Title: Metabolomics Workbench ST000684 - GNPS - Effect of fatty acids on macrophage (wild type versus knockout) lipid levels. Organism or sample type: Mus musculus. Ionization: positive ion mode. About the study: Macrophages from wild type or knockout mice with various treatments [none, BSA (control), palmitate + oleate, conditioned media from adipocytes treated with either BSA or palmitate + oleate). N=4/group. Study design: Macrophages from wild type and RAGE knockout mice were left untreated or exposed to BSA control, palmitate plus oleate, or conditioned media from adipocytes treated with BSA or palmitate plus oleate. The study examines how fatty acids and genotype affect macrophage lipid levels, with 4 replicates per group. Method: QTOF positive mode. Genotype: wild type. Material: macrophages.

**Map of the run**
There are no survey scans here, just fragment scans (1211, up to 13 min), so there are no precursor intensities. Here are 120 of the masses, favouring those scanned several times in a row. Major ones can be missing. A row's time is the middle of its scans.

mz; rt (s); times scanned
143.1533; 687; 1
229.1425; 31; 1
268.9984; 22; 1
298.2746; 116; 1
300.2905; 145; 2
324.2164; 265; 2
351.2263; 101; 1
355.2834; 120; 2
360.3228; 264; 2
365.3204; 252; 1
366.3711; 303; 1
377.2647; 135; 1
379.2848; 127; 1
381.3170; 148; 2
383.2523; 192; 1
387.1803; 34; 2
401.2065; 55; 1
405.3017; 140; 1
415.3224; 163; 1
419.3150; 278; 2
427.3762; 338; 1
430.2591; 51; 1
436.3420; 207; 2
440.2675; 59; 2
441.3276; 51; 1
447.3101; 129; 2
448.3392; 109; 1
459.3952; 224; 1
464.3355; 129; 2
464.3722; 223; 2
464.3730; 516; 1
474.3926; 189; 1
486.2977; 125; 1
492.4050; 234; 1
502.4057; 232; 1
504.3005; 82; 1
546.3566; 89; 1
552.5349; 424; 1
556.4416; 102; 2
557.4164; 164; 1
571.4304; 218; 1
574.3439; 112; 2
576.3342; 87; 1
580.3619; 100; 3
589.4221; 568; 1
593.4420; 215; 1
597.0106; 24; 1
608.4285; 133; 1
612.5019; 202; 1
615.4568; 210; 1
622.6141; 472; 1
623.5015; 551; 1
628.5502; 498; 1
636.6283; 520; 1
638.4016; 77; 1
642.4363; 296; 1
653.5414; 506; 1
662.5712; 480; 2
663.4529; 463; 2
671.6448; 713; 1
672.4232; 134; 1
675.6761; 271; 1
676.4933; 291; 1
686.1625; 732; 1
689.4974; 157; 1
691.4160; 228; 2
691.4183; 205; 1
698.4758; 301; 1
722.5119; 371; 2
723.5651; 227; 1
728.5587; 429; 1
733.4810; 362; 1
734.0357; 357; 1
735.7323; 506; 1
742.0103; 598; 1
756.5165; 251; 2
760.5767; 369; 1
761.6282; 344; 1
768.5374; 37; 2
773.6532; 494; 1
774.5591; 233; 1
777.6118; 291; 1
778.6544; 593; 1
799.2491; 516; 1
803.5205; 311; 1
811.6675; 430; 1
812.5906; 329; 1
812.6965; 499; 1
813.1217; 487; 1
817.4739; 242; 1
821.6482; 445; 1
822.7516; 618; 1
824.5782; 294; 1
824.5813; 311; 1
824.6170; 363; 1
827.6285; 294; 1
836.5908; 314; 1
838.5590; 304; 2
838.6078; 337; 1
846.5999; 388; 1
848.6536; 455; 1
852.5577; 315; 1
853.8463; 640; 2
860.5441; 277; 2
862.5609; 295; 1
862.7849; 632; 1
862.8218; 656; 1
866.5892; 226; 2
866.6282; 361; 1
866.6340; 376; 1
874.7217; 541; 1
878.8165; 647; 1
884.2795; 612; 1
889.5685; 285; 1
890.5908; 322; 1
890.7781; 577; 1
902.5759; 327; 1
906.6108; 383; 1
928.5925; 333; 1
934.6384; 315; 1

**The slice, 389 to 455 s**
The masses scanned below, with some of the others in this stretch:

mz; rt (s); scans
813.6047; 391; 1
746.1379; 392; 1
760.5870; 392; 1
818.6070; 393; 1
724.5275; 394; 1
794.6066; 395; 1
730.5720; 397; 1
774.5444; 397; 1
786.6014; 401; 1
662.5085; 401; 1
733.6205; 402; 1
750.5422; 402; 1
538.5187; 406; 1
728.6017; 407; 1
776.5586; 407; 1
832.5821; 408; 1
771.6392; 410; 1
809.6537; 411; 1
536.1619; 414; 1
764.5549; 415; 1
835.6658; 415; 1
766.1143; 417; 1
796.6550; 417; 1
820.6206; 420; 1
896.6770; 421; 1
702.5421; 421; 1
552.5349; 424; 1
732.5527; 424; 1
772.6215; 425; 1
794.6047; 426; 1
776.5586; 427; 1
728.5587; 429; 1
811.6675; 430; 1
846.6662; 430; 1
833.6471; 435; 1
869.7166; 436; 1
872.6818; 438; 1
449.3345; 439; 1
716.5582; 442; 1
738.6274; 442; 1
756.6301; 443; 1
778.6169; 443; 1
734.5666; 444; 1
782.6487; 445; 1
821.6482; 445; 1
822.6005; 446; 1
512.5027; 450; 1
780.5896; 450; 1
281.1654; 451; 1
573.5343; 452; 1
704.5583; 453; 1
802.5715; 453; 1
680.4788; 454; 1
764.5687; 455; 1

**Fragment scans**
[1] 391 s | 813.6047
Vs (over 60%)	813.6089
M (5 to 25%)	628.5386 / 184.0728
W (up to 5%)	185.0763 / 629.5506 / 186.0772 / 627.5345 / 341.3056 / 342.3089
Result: Tentative composition C45H86N2O8P+. This scan alone may not settle the call.

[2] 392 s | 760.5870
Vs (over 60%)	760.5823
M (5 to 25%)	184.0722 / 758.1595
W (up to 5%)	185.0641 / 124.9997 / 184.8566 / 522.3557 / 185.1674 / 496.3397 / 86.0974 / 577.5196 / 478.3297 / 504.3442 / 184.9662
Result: Lipid: PC 34:1 (C42H82NO8P, [M+H]+).
Fragment ions:
760.5823 precursor
522.3557 C26H53NO7P+
496.3397 C24H51NO7P+
184.0722 C5H15NO4P+
124.9997 C2H6O4P+
86.0974 C5H12N+

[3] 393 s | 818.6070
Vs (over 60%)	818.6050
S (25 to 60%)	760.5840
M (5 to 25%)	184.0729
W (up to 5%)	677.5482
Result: Level 3: PC O-40:7 | C48H84NO7P | [M+H]+. Only the total of carbons and double bonds is known.
Fragment ions:
818.6050 precursor
184.0729 C5H15NO4P+

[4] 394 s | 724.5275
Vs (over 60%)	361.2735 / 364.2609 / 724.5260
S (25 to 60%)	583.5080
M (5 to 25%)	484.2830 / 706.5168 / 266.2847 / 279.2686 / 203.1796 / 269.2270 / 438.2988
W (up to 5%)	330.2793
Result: A weak lead: PE O-36:5, C41H74NO7P, [M+H]+.
Fragment ions:
724.5260 precursor
706.5168 C41H73NO6P+ (H2O lost)
583.5080 C39H67O3+
484.2830 C25H43NO6P+
438.2988 C21H45NO6P+
361.2735 C23H37O3+
279.2686 C19H35O+
269.2270 C20H29+
266.2847 C18H36N+
203.1796 C15H23+

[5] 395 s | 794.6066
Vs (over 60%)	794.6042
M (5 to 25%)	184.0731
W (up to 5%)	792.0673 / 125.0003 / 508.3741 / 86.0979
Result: ether phosphatidylcholine; PC O-38:5; C46H84NO7P; [M+H]+. Only the total of carbons and double bonds is known.
Fragment ions:
794.6042 precursor
508.3741 C26H55NO6P+
184.0731 C5H15NO4P+
125.0003 C2H6O4P+

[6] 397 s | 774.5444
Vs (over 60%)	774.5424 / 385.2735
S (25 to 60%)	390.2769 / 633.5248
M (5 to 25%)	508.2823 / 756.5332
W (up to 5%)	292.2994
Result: Ion C45H77NO7P+, likely [M+H]+ of C45H76NO7P; structure open. Class: Glycerophospholipids.
Fragment ions:
774.5424 precursor
756.5332 C45H75NO6P+ (H2O lost)
633.5248 C43H69O3+
508.2823 C27H43NO6P+
385.2735 C25H37O3+
292.2994 C20H38N+

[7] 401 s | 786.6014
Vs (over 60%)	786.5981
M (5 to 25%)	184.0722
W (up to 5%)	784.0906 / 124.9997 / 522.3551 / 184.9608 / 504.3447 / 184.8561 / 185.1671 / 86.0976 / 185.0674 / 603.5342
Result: Fragments are those of a phosphatidylcholine. Mass fits PC 36:2, C44H84NO8P, as [M+H]+. Only the total of carbons and double bonds is known.
Fragment ions:
786.5981 precursor
522.3551 C26H53NO7P+
504.3447 C26H51NO6P+
184.0722 C5H15NO4P+
124.9997 C2H6O4P+

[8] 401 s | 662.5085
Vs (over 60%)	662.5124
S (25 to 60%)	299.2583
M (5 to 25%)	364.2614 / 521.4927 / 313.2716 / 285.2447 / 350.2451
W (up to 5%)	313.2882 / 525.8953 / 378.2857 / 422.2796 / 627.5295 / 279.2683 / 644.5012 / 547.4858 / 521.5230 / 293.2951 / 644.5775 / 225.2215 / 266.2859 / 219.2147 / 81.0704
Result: Ion C36H73NO7P+, likely [M+H]+ of C36H72NO7P; structure open. Class: Glycerophospholipids.
Fragment ions:
662.5124 precursor
644.5012 C36H71NO6P+ (H2O lost)
547.4858 C32H68O4P+
521.4927 C34H65O3+
350.2451 C17H37NO4P+
313.2882 C23H37+
313.2716 C19H37O3+
299.2583 C18H35O3+
285.2447 C20H31N+•
279.2683 C19H35O+

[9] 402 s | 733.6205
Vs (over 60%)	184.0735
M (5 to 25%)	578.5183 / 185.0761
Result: [M+H]+ of SM 36:0;O2, C41H85N2O6P (rule-based lipid annotation). Only the total of carbons and double bonds is known.
Fragment ions:
184.0735 C5H15NO4P+

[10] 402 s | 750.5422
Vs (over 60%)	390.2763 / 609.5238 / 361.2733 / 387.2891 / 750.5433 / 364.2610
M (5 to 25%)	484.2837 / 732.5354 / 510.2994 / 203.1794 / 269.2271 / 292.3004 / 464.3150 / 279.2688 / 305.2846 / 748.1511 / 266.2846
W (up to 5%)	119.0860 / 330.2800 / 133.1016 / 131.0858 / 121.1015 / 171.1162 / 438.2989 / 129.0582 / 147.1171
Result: Ion C43H77NO7P+, likely [M+H]+ of C43H76NO7P; structure open. Class: Glycerophospholipids.
Fragment ions:
750.5433 precursor
732.5354 C43H75NO6P+ (H2O lost)
609.5238 C41H69O3+
510.2994 C27H45NO6P+
484.2837 C25H43NO6P+
464.3150 C23H47NO6P+
387.2891 C25H39O3+
361.2733 C23H37O3+
330.2800 C22H36NO+
305.2846 C21H37O+
292.3004 C20H38N+
279.2688 C19H35O+
269.2271 C20H29+
266.2846 C18H36N+
203.1794 C15H23+
133.1016 C10H13+
119.0860 C9H11+

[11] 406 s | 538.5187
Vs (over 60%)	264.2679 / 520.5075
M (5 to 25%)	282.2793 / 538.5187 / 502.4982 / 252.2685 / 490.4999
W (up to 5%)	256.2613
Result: Fragments are those of a ceramide. Mass fits Cer 18:1;O2/16:0, C34H67NO3, as [M+H]+. Double-bond positions are not determined.
Fragment ions:
538.5187 precursor
520.5075 C34H66NO2+ (H2O lost)
502.4982 C34H64NO+ (2 H2O lost)
490.4999 C33H64NO+ (CH4O2 lost)
282.2793 C18H36NO+
264.2679 C18H34N+
252.2685 C17H34N+

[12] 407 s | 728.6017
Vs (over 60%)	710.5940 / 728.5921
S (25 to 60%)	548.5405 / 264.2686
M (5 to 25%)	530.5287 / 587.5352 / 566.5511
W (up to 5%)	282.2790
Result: Fragments are those of a hexosylceramide. Mass fits HexCer 18:1;O2/18:0, C42H81NO8, as [M+H]+.
Fragment ions:
710.5940 C42H80NO7+ (H2O lost)
566.5511 C36H72NO3+
548.5405 C36H70NO2+
530.5287 C36H68NO+
264.2686 C18H34N+

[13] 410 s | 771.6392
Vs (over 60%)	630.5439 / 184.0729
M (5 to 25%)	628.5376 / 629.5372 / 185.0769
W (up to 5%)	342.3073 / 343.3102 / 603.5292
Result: Level 3: SM 39:2;O2 | C44H87N2O6P | [M+H]+. Only the total of carbons and double bonds is known.
Fragment ions:
629.5372 C36H74N2O4P+
184.0729 C5H15NO4P+

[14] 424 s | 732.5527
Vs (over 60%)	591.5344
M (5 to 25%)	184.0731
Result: Composition C40H79NO8P+; not identified further. Class: Glycerophospholipids.
Fragment ions:
591.5344 C38H71O4+
184.0731 C5H15NO4P+

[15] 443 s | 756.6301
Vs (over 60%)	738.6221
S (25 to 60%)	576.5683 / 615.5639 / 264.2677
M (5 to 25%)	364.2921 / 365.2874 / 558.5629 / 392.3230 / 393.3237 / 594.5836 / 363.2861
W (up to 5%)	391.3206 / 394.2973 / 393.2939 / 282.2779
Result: Lipid HexCer 38:1;O2 (C44H85NO8, [M+H]+); chains and positions are not fixed.
Fragment ions:
738.6221 C44H84NO7+ (H2O lost)
594.5836 C38H76NO3+
576.5683 C38H74NO2+
558.5629 C38H72NO+
391.3206 C25H43O3+
365.2874 C19H41O6+
264.2677 C18H34N+

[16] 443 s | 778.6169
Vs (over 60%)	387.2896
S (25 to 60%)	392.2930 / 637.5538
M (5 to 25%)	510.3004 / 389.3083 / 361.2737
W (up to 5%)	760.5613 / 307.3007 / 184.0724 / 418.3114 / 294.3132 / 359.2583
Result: Appears at about the same time as scan 15, and the two masses fit one molecule, C44H85NO8, as [M+H]+ there and [M+Na]+ here. Lipid HexCer 38:1;O2 (C44H85NO8, [M+Na]+); chains and positions are not fixed. Another ion of the same compound would help confirm this.
Fragment ions:
510.3004 C25H45NNaO8+
387.2896 C25H39O3+
361.2737 C23H37O3+

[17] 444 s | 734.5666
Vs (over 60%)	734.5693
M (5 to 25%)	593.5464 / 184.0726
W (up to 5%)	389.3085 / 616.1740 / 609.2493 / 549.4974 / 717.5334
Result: Composition C40H81NO8P+; not identified further. Class: Glycerophospholipids.
Fragment ions:
734.5693 precursor
593.5464 C38H73O4+
389.3085 C28H39N+•
184.0726 C5H15NO4P+

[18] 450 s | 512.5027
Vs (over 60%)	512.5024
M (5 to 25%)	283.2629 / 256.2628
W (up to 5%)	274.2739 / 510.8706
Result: Composition C32H66NO3+; not identified further.
Fragment ions:
512.5024 precursor
283.2629 C18H35O2+
274.2739 C16H36NO2+
256.2628 C16H34NO+

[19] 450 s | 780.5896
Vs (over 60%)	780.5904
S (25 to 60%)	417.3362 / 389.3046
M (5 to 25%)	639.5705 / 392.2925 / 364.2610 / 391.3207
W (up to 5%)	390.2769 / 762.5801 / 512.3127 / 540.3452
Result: Ion C45H83NO7P+, likely [M+H]+ of C45H82NO7P; structure open. Class: Glycerophospholipids.
Fragment ions:
780.5904 precursor
762.5801 C45H81NO6P+ (H2O lost)
639.5705 C43H75O3+
540.3452 C29H51NO6P+
512.3127 C27H47NO6P+
417.3362 C27H45O3+
391.3207 C25H43O3+
389.3046 C25H41O3+

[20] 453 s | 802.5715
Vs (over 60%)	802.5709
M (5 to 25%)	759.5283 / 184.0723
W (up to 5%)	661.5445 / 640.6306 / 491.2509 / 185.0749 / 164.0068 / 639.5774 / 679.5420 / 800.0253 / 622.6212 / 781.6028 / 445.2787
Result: Appears at about the same time as scan 19, and together they fit one molecule, C45H82NO7P, as [M+H]+ there and [M+Na]+ here. So this ion is probably C45H82NNaO7P+.
Fragment ions:
802.5709 precursor
759.5283 C43H77NaO7P+ (C2H5N lost)
491.2509 C25H41NaO6P+

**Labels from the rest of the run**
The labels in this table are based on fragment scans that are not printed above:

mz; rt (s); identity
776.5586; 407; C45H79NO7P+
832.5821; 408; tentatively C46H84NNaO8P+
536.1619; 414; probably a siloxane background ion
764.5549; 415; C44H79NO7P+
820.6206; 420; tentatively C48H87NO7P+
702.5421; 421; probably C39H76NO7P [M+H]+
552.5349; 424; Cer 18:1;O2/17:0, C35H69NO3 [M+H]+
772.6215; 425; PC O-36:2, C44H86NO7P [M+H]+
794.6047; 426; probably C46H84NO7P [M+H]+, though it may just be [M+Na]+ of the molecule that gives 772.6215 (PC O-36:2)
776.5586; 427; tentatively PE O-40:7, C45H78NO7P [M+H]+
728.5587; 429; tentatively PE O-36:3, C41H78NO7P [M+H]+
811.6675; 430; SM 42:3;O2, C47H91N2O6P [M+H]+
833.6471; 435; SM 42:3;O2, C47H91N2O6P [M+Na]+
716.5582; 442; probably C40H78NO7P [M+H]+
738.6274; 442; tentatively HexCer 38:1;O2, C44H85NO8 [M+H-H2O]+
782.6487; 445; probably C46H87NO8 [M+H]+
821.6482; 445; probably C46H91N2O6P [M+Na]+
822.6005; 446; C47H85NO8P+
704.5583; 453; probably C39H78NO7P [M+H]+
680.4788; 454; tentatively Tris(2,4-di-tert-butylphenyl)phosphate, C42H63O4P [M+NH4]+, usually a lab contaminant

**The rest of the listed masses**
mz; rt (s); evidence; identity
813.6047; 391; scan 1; tentatively C45H86N2O8P+
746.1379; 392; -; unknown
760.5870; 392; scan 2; PC 34:1, C42H82NO8P [M+H]+
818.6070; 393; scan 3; PC O-40:7, C48H84NO7P [M+H]+
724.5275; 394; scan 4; tentatively PE O-36:5, C41H74NO7P [M+H]+
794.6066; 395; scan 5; PC O-38:5, C46H84NO7P [M+H]+
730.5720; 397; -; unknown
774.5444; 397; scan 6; probably C45H76NO7P [M+H]+
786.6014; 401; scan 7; PC 36:2, C44H84NO8P [M+H]+
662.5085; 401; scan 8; probably C36H72NO7P [M+H]+
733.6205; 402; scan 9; SM 36:0;O2, C41H85N2O6P [M+H]+
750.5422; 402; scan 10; probably C43H76NO7P [M+H]+
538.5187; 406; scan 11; Cer 18:1;O2/16:0, C34H67NO3 [M+H]+
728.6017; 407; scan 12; HexCer 18:1;O2/18:0, C42H81NO8 [M+H]+
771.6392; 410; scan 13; SM 39:2;O2, C44H87N2O6P [M+H]+
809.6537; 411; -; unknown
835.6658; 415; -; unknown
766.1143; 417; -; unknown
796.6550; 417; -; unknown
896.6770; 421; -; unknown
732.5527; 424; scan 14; C40H79NO8P+
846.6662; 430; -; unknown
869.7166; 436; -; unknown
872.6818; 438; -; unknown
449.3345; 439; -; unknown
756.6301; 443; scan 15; HexCer 38:1;O2, C44H85NO8 [M+H]+
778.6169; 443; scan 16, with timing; probably [M+Na]+ of the molecule that gives 756.6301 (HexCer 38:1;O2)
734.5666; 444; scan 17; C40H81NO8P+
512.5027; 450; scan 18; C32H66NO3+
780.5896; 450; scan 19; probably C45H82NO7P [M+H]+
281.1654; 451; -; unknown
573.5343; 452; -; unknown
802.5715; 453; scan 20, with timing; probably [M+Na]+ of the molecule that gives 780.5896 (C45H82NO7P)
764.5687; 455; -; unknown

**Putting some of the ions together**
- At 443 s, 2 masses probably come from one molecule, HexCer 38:1;O2 (C44H85NO8): 756.6301 [M+H]+ and 778.6169 [M+Na]+.
- At 450 s, 2 masses probably come from one molecule, C45H82NO7P: 780.5896 [M+H]+ and 802.5715 [M+Na]+.